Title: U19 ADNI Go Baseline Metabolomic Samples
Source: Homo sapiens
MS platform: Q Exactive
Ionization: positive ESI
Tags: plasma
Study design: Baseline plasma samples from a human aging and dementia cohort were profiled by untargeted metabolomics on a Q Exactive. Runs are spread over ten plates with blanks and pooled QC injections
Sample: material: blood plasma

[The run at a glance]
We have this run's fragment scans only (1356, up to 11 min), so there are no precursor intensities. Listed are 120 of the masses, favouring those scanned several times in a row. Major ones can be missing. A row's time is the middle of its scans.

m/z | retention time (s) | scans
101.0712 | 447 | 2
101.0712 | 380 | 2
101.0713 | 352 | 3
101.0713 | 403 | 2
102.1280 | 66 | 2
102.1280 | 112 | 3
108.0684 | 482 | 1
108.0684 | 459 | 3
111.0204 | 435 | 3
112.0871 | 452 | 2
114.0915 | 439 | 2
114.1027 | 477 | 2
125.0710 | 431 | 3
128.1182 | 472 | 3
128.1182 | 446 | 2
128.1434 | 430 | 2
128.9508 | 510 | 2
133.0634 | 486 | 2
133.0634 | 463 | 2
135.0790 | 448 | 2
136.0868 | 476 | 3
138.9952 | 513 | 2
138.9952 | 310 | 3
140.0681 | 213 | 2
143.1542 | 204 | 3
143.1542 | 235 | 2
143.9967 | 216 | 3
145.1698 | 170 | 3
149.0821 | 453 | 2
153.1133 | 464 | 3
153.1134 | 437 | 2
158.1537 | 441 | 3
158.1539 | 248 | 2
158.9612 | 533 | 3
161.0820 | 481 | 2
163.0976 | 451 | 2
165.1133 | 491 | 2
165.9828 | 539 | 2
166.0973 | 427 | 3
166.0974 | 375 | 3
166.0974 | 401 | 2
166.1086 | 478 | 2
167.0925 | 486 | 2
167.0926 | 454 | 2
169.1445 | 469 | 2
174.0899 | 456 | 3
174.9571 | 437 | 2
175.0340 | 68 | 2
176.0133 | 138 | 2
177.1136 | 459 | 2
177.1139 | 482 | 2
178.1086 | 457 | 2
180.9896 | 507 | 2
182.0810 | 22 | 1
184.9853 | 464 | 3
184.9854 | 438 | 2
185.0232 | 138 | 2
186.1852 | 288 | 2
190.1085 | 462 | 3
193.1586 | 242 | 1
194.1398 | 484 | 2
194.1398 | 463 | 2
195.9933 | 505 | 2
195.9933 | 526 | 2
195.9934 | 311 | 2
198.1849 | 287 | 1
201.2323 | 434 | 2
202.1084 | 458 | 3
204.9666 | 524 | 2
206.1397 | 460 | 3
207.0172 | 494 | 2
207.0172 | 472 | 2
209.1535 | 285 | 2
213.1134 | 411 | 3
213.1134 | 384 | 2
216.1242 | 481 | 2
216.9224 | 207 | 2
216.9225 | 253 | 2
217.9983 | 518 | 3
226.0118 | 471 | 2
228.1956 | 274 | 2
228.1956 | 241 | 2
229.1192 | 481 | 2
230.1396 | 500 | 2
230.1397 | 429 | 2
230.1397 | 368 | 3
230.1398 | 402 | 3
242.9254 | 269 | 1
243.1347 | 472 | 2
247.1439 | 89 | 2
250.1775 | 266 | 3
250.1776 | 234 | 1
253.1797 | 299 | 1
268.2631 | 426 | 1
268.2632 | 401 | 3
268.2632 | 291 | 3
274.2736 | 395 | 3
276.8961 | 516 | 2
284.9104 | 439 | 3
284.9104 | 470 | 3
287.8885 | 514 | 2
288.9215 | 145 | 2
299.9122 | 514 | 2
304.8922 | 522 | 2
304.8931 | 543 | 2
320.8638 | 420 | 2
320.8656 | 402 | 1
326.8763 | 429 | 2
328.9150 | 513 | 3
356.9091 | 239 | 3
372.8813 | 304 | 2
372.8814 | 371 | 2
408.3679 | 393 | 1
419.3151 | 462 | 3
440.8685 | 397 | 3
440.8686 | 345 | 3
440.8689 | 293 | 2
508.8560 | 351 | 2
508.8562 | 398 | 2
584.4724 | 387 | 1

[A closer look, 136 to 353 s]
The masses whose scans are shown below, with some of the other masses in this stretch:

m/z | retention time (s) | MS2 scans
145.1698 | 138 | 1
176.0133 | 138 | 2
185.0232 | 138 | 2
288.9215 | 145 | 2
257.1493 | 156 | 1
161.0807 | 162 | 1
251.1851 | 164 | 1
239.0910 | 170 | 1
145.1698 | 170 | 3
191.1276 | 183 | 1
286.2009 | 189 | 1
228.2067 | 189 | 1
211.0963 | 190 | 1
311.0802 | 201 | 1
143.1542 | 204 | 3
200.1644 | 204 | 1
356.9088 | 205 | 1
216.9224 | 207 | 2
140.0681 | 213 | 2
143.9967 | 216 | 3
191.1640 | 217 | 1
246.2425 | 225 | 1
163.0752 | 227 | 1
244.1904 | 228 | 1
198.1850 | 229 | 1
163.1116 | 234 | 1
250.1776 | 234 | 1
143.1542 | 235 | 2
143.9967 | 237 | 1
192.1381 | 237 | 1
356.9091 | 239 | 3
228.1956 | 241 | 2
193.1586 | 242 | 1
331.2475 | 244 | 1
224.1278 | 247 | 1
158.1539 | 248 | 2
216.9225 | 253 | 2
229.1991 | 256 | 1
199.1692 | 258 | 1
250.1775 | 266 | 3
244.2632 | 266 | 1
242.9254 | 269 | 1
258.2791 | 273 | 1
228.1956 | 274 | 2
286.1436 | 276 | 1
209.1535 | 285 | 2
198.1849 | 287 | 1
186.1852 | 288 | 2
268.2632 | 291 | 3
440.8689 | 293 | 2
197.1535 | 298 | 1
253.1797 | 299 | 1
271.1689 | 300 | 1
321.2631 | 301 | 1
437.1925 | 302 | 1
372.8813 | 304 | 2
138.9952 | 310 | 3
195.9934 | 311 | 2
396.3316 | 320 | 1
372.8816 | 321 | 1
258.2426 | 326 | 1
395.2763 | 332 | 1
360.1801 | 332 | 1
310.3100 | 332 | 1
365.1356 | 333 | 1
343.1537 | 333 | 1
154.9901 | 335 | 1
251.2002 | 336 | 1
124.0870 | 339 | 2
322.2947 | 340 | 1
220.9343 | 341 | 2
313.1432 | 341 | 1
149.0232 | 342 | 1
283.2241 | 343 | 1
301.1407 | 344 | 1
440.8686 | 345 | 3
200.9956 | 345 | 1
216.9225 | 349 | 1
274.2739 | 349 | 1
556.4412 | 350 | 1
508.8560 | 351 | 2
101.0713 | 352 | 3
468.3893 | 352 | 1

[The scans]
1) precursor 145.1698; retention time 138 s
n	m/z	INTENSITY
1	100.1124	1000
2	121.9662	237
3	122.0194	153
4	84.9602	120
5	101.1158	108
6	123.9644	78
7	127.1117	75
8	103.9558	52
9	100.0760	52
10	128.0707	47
Likely formula C8H20N2 ([M+H]+, ion C8H21N2+).
Annotated peaks: m/z 100.1124 C6H14N+
Ranked candidates for C8H20N2 [M+H]+: N,N'-diethylbutane-1,4-diamine, CCNCCCCNCC: 28%; none of these: 72%

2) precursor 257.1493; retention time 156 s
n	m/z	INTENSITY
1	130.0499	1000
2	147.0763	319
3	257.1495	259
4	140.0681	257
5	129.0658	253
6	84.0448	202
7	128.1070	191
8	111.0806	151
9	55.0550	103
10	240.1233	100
Likely formula C12H20N2O4 ([M+H]+, ion C12H21N2O4+). Class: Carboxylic acids and derivatives.
Annotated peaks: m/z 257.1495 C12H21N2O4+ precursor; m/z 240.1233 C12H18NO4+; m/z 147.0763 C5H11N2O3+; m/z 130.0499 C5H8NO3+; m/z 129.0658 C5H9N2O2+; m/z 128.1070 C7H14NO+; m/z 111.0806 C7H11O+; m/z 84.0448 C4H6NO+; m/z 55.0550 C4H7+
Ranked candidates for C12H20N2O4 [M+H]+: N(2)-[(2E)-3-methylhex-2-enoyl]-glutamine, CCCC(C)=CC(=O)NC(CCC(N)=O)C(=O)O: 17%; 5-amino-2-(hept-2-enoylamino)-5-oxopentanoic acid, CCCCC=CC(=O)NC(CCC(N)=O)C(=O)O (in silico): 6%; none of these: 77%

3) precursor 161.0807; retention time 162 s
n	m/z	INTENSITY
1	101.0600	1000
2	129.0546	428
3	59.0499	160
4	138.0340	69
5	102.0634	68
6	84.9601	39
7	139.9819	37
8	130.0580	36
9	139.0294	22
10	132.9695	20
Likely formula C7H12O4 ([M+H]+, ion C7H13O4+).
Annotated peaks: m/z 129.0546 C6H9O3+; m/z 101.0600 C5H9O2+; m/z 59.0499 C3H7O+
Ranked candidates for C7H12O4 [M+H]+: Dimethyl glutarate, COC(=O)CCCC(=O)OC: 37%; Methyl hexanedioate, COC(=O)CCCCC(=O)O: 4%; dimethyl 2-methylbutanedioate, COC(=O)CC(C)C(=O)OC: 3%; none of these: 56%

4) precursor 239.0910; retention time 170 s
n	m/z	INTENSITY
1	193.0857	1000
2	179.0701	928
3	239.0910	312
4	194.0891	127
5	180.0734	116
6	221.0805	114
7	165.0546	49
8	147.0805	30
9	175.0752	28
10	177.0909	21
Likely formula C12H14O5 ([M+H]+, ion C12H15O5+).
Annotated peaks: m/z 239.0910 C12H15O5+ precursor; m/z 221.0805 C12H13O4+; m/z 193.0857 C11H13O3+; m/z 179.0701 C10H11O3+; m/z 165.0546 C9H9O3+
Ranked candidates for C12H14O5 [M+H]+: 3-carboxy-4-methyl-5-propylene-2-furanpropanoic acid, CC=Cc1oc(CCC(=O)O)c(C(=O)O)c1C: 40%; 3,4-dimethyl-5-carboxyethyl-2-furanacrylic acid, Cc1c(C=CC(=O)O)oc(CCC(=O)O)c1C: 5%; none of these: 55%

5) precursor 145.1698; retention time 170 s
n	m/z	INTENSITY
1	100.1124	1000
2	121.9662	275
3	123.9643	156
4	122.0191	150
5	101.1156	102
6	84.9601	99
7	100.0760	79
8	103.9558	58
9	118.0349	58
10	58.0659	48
Likely formula C8H20N2 ([M+H]+, ion C8H21N2+). Class: Organonitrogen compounds.
Annotated peaks: m/z 100.1124 C6H14N+; m/z 58.0659 C3H8N+
Ranked candidates for C8H20N2 [M+H]+: N,N'-diethylbutane-1,4-diamine, CCNCCCCNCC: 28%; none of these: 72%

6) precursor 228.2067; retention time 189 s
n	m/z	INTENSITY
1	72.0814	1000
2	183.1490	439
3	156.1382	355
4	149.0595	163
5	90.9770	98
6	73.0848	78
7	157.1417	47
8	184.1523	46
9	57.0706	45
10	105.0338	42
Composition C12H26N3O+; not identified further.
Annotated peaks: m/z 183.1490 C10H19N2O+; m/z 156.1382 C9H18NO+; m/z 105.0338 C7H5O+; m/z 72.0814 C4H10N+; m/z 57.0706 C4H9+

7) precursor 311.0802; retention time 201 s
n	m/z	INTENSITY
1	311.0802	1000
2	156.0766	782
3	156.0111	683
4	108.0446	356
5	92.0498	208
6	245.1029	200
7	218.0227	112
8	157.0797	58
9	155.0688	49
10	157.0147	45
[M+H]+ of Sulfadimethoxine (C12H14N4O4S); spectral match. COc1cc(NS(=O)(=O)c2ccc(N)cc2)nc(OC)n1 Could also be Sulfadoxine (COc1ncnc(NS(=O)(=O)c2ccc(N)cc2)c1OC).
Annotated peaks: m/z 311.0802 C12H15N4O4S+ precursor; m/z 245.1029 C12H13N4O2+; m/z 218.0227 C6H8N3O4S+; m/z 156.0766 C6H10N3O2+; m/z 156.0111 C6H6NO2S+; m/z 108.0446 C6H6NO+; m/z 92.0498 C6H6N+

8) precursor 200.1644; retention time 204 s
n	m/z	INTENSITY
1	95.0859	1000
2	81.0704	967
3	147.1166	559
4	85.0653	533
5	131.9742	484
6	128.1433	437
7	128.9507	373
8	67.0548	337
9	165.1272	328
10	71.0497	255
Composition C11H22NO2+; not identified further.
Annotated peaks: m/z 165.1272 C11H17O+; m/z 147.1166 C11H15+; m/z 95.0859 C7H11+; m/z 85.0653 C5H9O+; m/z 81.0704 C6H9+; m/z 71.0497 C4H7O+; m/z 67.0548 C5H7+

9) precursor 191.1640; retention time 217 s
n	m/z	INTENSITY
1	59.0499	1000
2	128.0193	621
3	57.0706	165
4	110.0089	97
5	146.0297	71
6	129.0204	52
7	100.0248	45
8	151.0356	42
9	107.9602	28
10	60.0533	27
Likely formula C10H22O3 ([M+H]+, ion C10H23O3+).
Annotated peaks: m/z 59.0499 C3H7O+; m/z 57.0706 C4H9+
Ranked candidates for C10H22O3 [M+H]+: 1-(1-butoxypropan-2-yloxy)propan-2-ol, CCCCOCC(C)OCC(C)O: 27%; 2-(2-butoxypropoxy)propan-1-ol, CCCCOC(C)COC(C)CO: 5%; 3-(3-butoxypropoxy)propan-1-ol, CCCCOCCCOCCCO (in silico): 3%; 1-(2-butoxypropoxy)propan-2-ol, CCCCOC(C)COCC(C)O: 3%; none of these: 62%

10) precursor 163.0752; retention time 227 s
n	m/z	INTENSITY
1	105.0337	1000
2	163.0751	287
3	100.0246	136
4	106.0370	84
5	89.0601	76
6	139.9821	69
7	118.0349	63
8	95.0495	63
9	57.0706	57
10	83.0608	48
Composition C10H11O2+; not identified further.
Annotated peaks: m/z 163.0751 C10H11O2+ precursor; m/z 105.0337 C7H5O+; m/z 95.0495 C6H7O+
Ranked candidates: 3-hydroxypropyl benzoate, O=C(OCCCO)c1ccccc1 as [M+H-H2O]+: 5%; Benzoylacetone, CC(=O)CC(=O)c1ccccc1 as [M+H]+: 5%; Allyl benzoate, C=CCOC(=O)c1ccccc1 as [M+H]+: 4%; none of these: 86%

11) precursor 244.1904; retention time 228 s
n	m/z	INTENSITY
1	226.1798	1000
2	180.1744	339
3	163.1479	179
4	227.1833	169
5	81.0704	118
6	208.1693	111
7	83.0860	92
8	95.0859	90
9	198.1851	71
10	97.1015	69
Likely formula C13H25NO3 ([M+H]+, ion C13H26NO3+).
Annotated peaks: m/z 226.1798 C13H24NO2+; m/z 208.1693 C13H22NO+; m/z 198.1851 C12H24NO+; m/z 180.1744 C12H22N+; m/z 163.1479 C12H19+; m/z 97.1015 C7H13+; m/z 95.0859 C7H11+; m/z 83.0860 C6H11+; m/z 81.0704 C6H9+
Ranked candidates for C13H25NO3 [M+H]+: 13-amino-13-oxotridecanoic acid, NC(=O)CCCCCCCCCCCC(=O)O (in silico): 21%; none of these: 79%

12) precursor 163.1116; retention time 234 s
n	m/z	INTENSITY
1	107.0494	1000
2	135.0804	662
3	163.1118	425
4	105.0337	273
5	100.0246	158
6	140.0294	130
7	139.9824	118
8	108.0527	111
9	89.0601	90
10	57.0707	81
Composition C11H15O+; not identified further.
Annotated peaks: m/z 163.1118 C11H15O+ precursor; m/z 135.0804 C9H11O+; m/z 107.0494 C7H7O+; m/z 105.0337 C7H5O+; m/z 57.0707 C4H9+
Ranked candidates for C11H16O2 [M+H-H2O]+: 1-(4-ethoxyphenyl)propan-1-ol, CCOc1ccc(C(O)CC)cc1: 18%; none of these: 82%

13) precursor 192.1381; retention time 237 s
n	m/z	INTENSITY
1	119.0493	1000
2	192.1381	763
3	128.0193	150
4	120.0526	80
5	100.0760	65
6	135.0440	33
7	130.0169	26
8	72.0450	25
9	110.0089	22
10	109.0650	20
Composition C12H18NO+; not identified further. Class: Benzene and substituted derivatives.
Annotated peaks: m/z 192.1381 C12H18NO+ precursor; m/z 119.0493 C8H7O+; m/z 100.0760 C5H10NO+

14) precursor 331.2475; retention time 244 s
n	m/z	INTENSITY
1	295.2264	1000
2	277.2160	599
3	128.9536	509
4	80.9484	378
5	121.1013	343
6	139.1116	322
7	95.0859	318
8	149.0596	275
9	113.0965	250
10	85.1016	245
Likely formula C18H34O5 ([M+H]+, ion C18H35O5+).
Annotated peaks: m/z 295.2264 C18H31O3+; m/z 277.2160 C18H29O2+; m/z 149.0596 C9H9O2+; m/z 139.1116 C9H15O+; m/z 121.1013 C9H13+; m/z 113.0965 C7H13O+; m/z 95.0859 C7H11+; m/z 85.1016 C6H13+

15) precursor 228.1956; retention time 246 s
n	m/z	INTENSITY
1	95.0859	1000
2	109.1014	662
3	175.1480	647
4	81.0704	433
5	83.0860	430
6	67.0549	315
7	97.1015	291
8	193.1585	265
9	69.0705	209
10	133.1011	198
Composition C13H26NO2+; not identified further.
Annotated peaks: m/z 193.1585 C13H21O+; m/z 175.1480 C13H19+; m/z 133.1011 C10H13+; m/z 109.1014 C8H13+; m/z 97.1015 C7H13+; m/z 95.0859 C7H11+; m/z 83.0860 C6H11+; m/z 81.0704 C6H9+; m/z 69.0705 C5H9+; m/z 67.0549 C5H7+

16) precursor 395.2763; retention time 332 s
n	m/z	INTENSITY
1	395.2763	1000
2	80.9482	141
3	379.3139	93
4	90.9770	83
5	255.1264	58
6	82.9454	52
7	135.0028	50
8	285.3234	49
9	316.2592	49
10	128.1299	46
Composition C21H40NaO5+; not identified further. This ion alone may not settle the call.

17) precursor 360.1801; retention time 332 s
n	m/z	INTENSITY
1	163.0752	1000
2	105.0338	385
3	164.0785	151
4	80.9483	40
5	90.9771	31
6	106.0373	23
Tentatively Di(propylene glycol) dibenzoate, CC(COCC(C)OC(=O)c1ccccc1)OC(=O)c1ccccc1 (C20H22O5, [M+NH4]+).
Annotated peaks: m/z 163.0752 C10H11O2+; m/z 105.0338 C7H5O+
Ranked candidates for C20H22O5 [M+NH4]+: Di(propylene glycol) dibenzoate, CC(COCC(C)OC(=O)c1ccccc1)OC(=O)c1ccccc1: 63%; 2-(2-benzoyloxypropoxy)propyl benzoate, CC(COC(=O)c1ccccc1)OCC(C)OC(=O)c1ccccc1: 14%; 2-(1-benzoyloxypropan-2-yloxy)propyl benzoate, CC(COC(=O)c1ccccc1)OC(C)COC(=O)c1ccccc1: 6%; 3-(3-benzoyloxypropoxy)propyl benzoate, O=C(OCCCOCCCOC(=O)c1ccccc1)c1ccccc1: 4%; none of these: 13%

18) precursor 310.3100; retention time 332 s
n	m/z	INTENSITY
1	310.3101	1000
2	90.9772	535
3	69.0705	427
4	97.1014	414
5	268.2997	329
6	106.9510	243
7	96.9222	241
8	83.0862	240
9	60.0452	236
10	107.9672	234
Composition C20H40NO+; not identified further. This scan alone may not settle the call.
Annotated peaks: m/z 310.3101 C20H40NO+ precursor; m/z 268.2997 C18H38N+; m/z 97.1014 C7H13+; m/z 83.0862 C6H11+; m/z 69.0705 C5H9+; m/z 60.0452 C2H6NO+

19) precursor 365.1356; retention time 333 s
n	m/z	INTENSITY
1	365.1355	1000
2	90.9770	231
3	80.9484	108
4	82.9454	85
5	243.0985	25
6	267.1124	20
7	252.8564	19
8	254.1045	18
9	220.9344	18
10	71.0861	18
Comes out with scan 17, and together they fit one molecule, C20H22O5, as [M+NH4]+ there and [M+Na]+ here. So this ion is probably C20H22NaO5+.

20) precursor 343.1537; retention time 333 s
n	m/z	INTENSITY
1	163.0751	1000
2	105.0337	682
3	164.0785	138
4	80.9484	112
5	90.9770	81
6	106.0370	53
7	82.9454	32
Elutes with scan 17, and the two masses fit one molecule, C20H22O5, as [M+NH4]+ there and [M+H]+ here. Tentatively Di(propylene glycol) dibenzoate, CC(COCC(C)OC(=O)c1ccccc1)OC(=O)c1ccccc1 (C20H22O5, [M+H]+).
Annotated peaks: m/z 163.0751 C10H11O2+; m/z 105.0337 C7H5O+
Ranked candidates for C20H22O5 [M+H]+: Di(propylene glycol) dibenzoate, CC(COCC(C)OC(=O)c1ccccc1)OC(=O)c1ccccc1: 60%; 2-(2-benzoyloxypropoxy)propyl benzoate, CC(COC(=O)c1ccccc1)OCC(C)OC(=O)c1ccccc1: 11%; 3-(3-benzoyloxypropoxy)propyl benzoate, O=C(OCCCOCCCOC(=O)c1ccccc1)c1ccccc1: 10%; 2-(1-benzoyloxypropan-2-yloxy)propyl benzoate, CC(COC(=O)c1ccccc1)OC(C)COC(=O)c1ccccc1: 9%; none of these: 10%

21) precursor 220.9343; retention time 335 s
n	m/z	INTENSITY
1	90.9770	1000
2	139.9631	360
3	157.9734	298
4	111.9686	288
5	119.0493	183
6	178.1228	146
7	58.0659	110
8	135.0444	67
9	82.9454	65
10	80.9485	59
Reads as inorganic or metal-containing ion.

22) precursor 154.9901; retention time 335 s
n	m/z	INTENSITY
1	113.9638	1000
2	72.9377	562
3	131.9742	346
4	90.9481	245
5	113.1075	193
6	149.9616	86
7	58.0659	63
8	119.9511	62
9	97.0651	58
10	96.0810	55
Reads as inorganic or metal-containing ion.

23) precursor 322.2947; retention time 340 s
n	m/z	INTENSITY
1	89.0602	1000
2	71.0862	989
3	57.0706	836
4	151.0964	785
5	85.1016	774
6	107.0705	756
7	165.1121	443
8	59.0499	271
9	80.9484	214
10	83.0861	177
Likely formula C17H36O4 ([M+NH4]+, ion C17H40NO4+).
Annotated peaks: m/z 165.1121 C7H17O4+; m/z 151.0964 C6H15O4+; m/z 107.0705 C4H11O3+; m/z 85.1016 C6H13+; m/z 83.0861 C6H11+; m/z 71.0862 C5H11+; m/z 59.0499 C3H7O+; m/z 57.0706 C4H9+

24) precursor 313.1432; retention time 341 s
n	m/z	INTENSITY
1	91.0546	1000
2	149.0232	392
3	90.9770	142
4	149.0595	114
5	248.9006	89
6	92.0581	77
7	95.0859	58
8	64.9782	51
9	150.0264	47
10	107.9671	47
Likely formula C19H20O4 ([M+H]+, ion C19H21O4+). This scan alone may not settle the call.
Annotated peaks: m/z 149.0595 C9H9O2+; m/z 149.0232 C8H5O3+; m/z 95.0859 C7H11+; m/z 91.0546 C7H7+
Ranked candidates for C19H20O4 [M+H]+: Neopentyl glycol dibenzoate, CC(C)(COC(=O)c1ccccc1)COC(=O)c1ccccc1: 13%; Benzyl butyl phthalate, CCCCOC(=O)c1ccccc1C(=O)OCc1ccccc1: 10%; none of these: 77%

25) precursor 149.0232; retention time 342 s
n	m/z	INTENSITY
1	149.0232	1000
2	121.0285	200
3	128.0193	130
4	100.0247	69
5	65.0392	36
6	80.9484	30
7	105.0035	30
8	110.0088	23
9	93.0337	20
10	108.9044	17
Composition C8H5O3+; not identified further. Possibly formed in the source.

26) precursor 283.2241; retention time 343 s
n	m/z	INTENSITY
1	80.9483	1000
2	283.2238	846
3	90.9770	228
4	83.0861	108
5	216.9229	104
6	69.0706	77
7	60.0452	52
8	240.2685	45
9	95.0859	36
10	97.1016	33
Tentative composition C15H32NaO3+. This ion alone may not settle the call. Some main peaks are unassigned, so the spectrum may be mixed.

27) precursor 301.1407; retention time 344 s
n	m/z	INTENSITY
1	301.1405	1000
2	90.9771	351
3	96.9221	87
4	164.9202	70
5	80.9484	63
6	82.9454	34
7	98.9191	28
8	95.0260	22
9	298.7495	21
Tentative composition C16H22NaO4+. This scan alone may not settle the call.

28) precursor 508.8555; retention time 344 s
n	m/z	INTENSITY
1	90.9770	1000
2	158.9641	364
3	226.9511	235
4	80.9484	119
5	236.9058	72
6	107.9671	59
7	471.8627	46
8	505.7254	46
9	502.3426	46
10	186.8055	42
Reads as inorganic or metal-containing ion.

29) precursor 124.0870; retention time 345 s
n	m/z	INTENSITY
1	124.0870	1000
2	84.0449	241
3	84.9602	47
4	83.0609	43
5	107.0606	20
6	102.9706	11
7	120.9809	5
Tentative composition C6H10N3+.

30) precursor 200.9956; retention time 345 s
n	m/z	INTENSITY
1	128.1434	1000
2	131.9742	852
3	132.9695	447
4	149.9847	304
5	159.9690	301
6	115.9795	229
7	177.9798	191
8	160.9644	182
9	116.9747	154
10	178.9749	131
Reads as inorganic or metal-containing ion.

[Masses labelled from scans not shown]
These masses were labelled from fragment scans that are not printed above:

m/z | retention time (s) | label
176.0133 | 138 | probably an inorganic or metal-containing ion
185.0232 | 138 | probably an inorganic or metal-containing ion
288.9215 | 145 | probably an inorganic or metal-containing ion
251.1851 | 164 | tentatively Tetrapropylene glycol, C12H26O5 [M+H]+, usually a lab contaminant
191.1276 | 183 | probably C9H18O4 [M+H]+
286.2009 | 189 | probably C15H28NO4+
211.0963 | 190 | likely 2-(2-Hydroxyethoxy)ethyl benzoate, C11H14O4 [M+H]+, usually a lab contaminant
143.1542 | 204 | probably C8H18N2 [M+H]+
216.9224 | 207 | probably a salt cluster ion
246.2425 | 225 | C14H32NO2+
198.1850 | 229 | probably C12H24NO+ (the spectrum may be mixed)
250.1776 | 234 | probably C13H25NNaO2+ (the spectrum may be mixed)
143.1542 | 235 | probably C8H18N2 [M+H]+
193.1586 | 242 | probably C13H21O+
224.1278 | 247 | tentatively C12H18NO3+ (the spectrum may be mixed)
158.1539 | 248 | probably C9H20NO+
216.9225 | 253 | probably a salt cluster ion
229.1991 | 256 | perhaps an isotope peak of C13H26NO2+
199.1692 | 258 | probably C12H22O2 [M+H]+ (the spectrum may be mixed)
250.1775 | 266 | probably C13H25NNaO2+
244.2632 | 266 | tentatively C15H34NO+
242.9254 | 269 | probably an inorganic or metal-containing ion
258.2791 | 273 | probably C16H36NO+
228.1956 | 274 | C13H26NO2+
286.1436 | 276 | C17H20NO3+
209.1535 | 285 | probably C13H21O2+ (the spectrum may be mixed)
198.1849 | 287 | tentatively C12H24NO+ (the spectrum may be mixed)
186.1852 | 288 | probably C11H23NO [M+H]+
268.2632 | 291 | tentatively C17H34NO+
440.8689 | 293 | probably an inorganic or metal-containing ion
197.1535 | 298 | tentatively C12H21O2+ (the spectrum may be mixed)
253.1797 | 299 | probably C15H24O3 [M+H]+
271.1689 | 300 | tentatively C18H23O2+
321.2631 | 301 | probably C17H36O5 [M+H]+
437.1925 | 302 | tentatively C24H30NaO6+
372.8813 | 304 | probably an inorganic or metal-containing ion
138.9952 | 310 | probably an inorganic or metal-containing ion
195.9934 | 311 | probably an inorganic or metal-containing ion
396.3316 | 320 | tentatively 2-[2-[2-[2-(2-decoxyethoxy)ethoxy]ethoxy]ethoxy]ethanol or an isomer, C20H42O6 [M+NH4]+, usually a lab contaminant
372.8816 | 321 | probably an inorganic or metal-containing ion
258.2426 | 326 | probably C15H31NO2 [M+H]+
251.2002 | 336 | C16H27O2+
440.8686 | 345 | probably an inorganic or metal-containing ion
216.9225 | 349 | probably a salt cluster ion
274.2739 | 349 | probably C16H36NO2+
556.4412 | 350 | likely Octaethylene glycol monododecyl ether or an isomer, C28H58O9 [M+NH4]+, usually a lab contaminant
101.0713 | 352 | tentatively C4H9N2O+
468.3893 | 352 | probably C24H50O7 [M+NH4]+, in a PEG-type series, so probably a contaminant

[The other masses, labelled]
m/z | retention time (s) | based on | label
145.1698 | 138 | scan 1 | probably C8H20N2 [M+H]+
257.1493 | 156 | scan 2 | probably C12H20N2O4 [M+H]+
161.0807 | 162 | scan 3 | probably C7H12O4 [M+H]+
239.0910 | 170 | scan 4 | probably C12H14O5 [M+H]+
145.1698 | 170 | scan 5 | probably C8H20N2 [M+H]+
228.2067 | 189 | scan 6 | C12H26N3O+
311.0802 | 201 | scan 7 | putatively Sulfadimethoxine or an isomer, C12H14N4O4S [M+H]+, often an added standard
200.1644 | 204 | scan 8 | C11H22NO2+
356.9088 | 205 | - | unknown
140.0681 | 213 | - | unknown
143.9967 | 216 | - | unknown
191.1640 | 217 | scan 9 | probably C10H22O3 [M+H]+
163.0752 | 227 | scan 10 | C10H11O2+
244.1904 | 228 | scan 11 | probably C13H25NO3 [M+H]+
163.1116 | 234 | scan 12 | C11H15O+
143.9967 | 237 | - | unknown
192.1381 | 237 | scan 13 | C12H18NO+
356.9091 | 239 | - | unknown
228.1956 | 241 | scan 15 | C13H26NO2+
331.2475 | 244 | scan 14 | probably C18H34O5 [M+H]+
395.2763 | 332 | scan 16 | probably C21H40NaO5+
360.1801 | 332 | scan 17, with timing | probably [M+NH4]+ of the molecule that gives 343.1537 (tentatively Di(propylene glycol) dibenzoate), usually a lab contaminant
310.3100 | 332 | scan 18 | probably C20H40NO+
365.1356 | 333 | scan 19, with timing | probably [M+Na]+ of the molecule that gives 343.1537 (tentatively Di(propylene glycol) dibenzoate), usually a lab contaminant
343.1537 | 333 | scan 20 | tentatively Di(propylene glycol) dibenzoate, C20H22O5 [M+H]+, usually a lab contaminant
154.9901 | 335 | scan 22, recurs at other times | probably an inorganic or metal-containing ion (perhaps background, or a peak's tail)
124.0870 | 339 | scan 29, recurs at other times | tentatively C6H10N3+ (perhaps background, or a peak's tail)
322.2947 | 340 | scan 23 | probably C17H36O4 [M+NH4]+
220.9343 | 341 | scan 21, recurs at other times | probably an inorganic or metal-containing ion (perhaps background, or a peak's tail)
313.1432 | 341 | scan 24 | probably C19H20O4 [M+H]+
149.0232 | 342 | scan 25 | probably C8H5O3+
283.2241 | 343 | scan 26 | tentatively C15H32NaO3+ (the spectrum may be mixed)
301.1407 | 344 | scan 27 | tentatively C16H22NaO4+
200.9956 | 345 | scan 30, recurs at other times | probably an inorganic or metal-containing ion (perhaps background, or a peak's tail)
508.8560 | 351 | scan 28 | probably an inorganic or metal-containing ion

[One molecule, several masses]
- At 333 s, 3 masses probably come from one molecule, tentatively Di(propylene glycol) dibenzoate (C20H22O5), usually a lab contaminant: 343.1537 [M+H]+, 365.1356 [M+Na]+ and 360.1801 [M+NH4]+.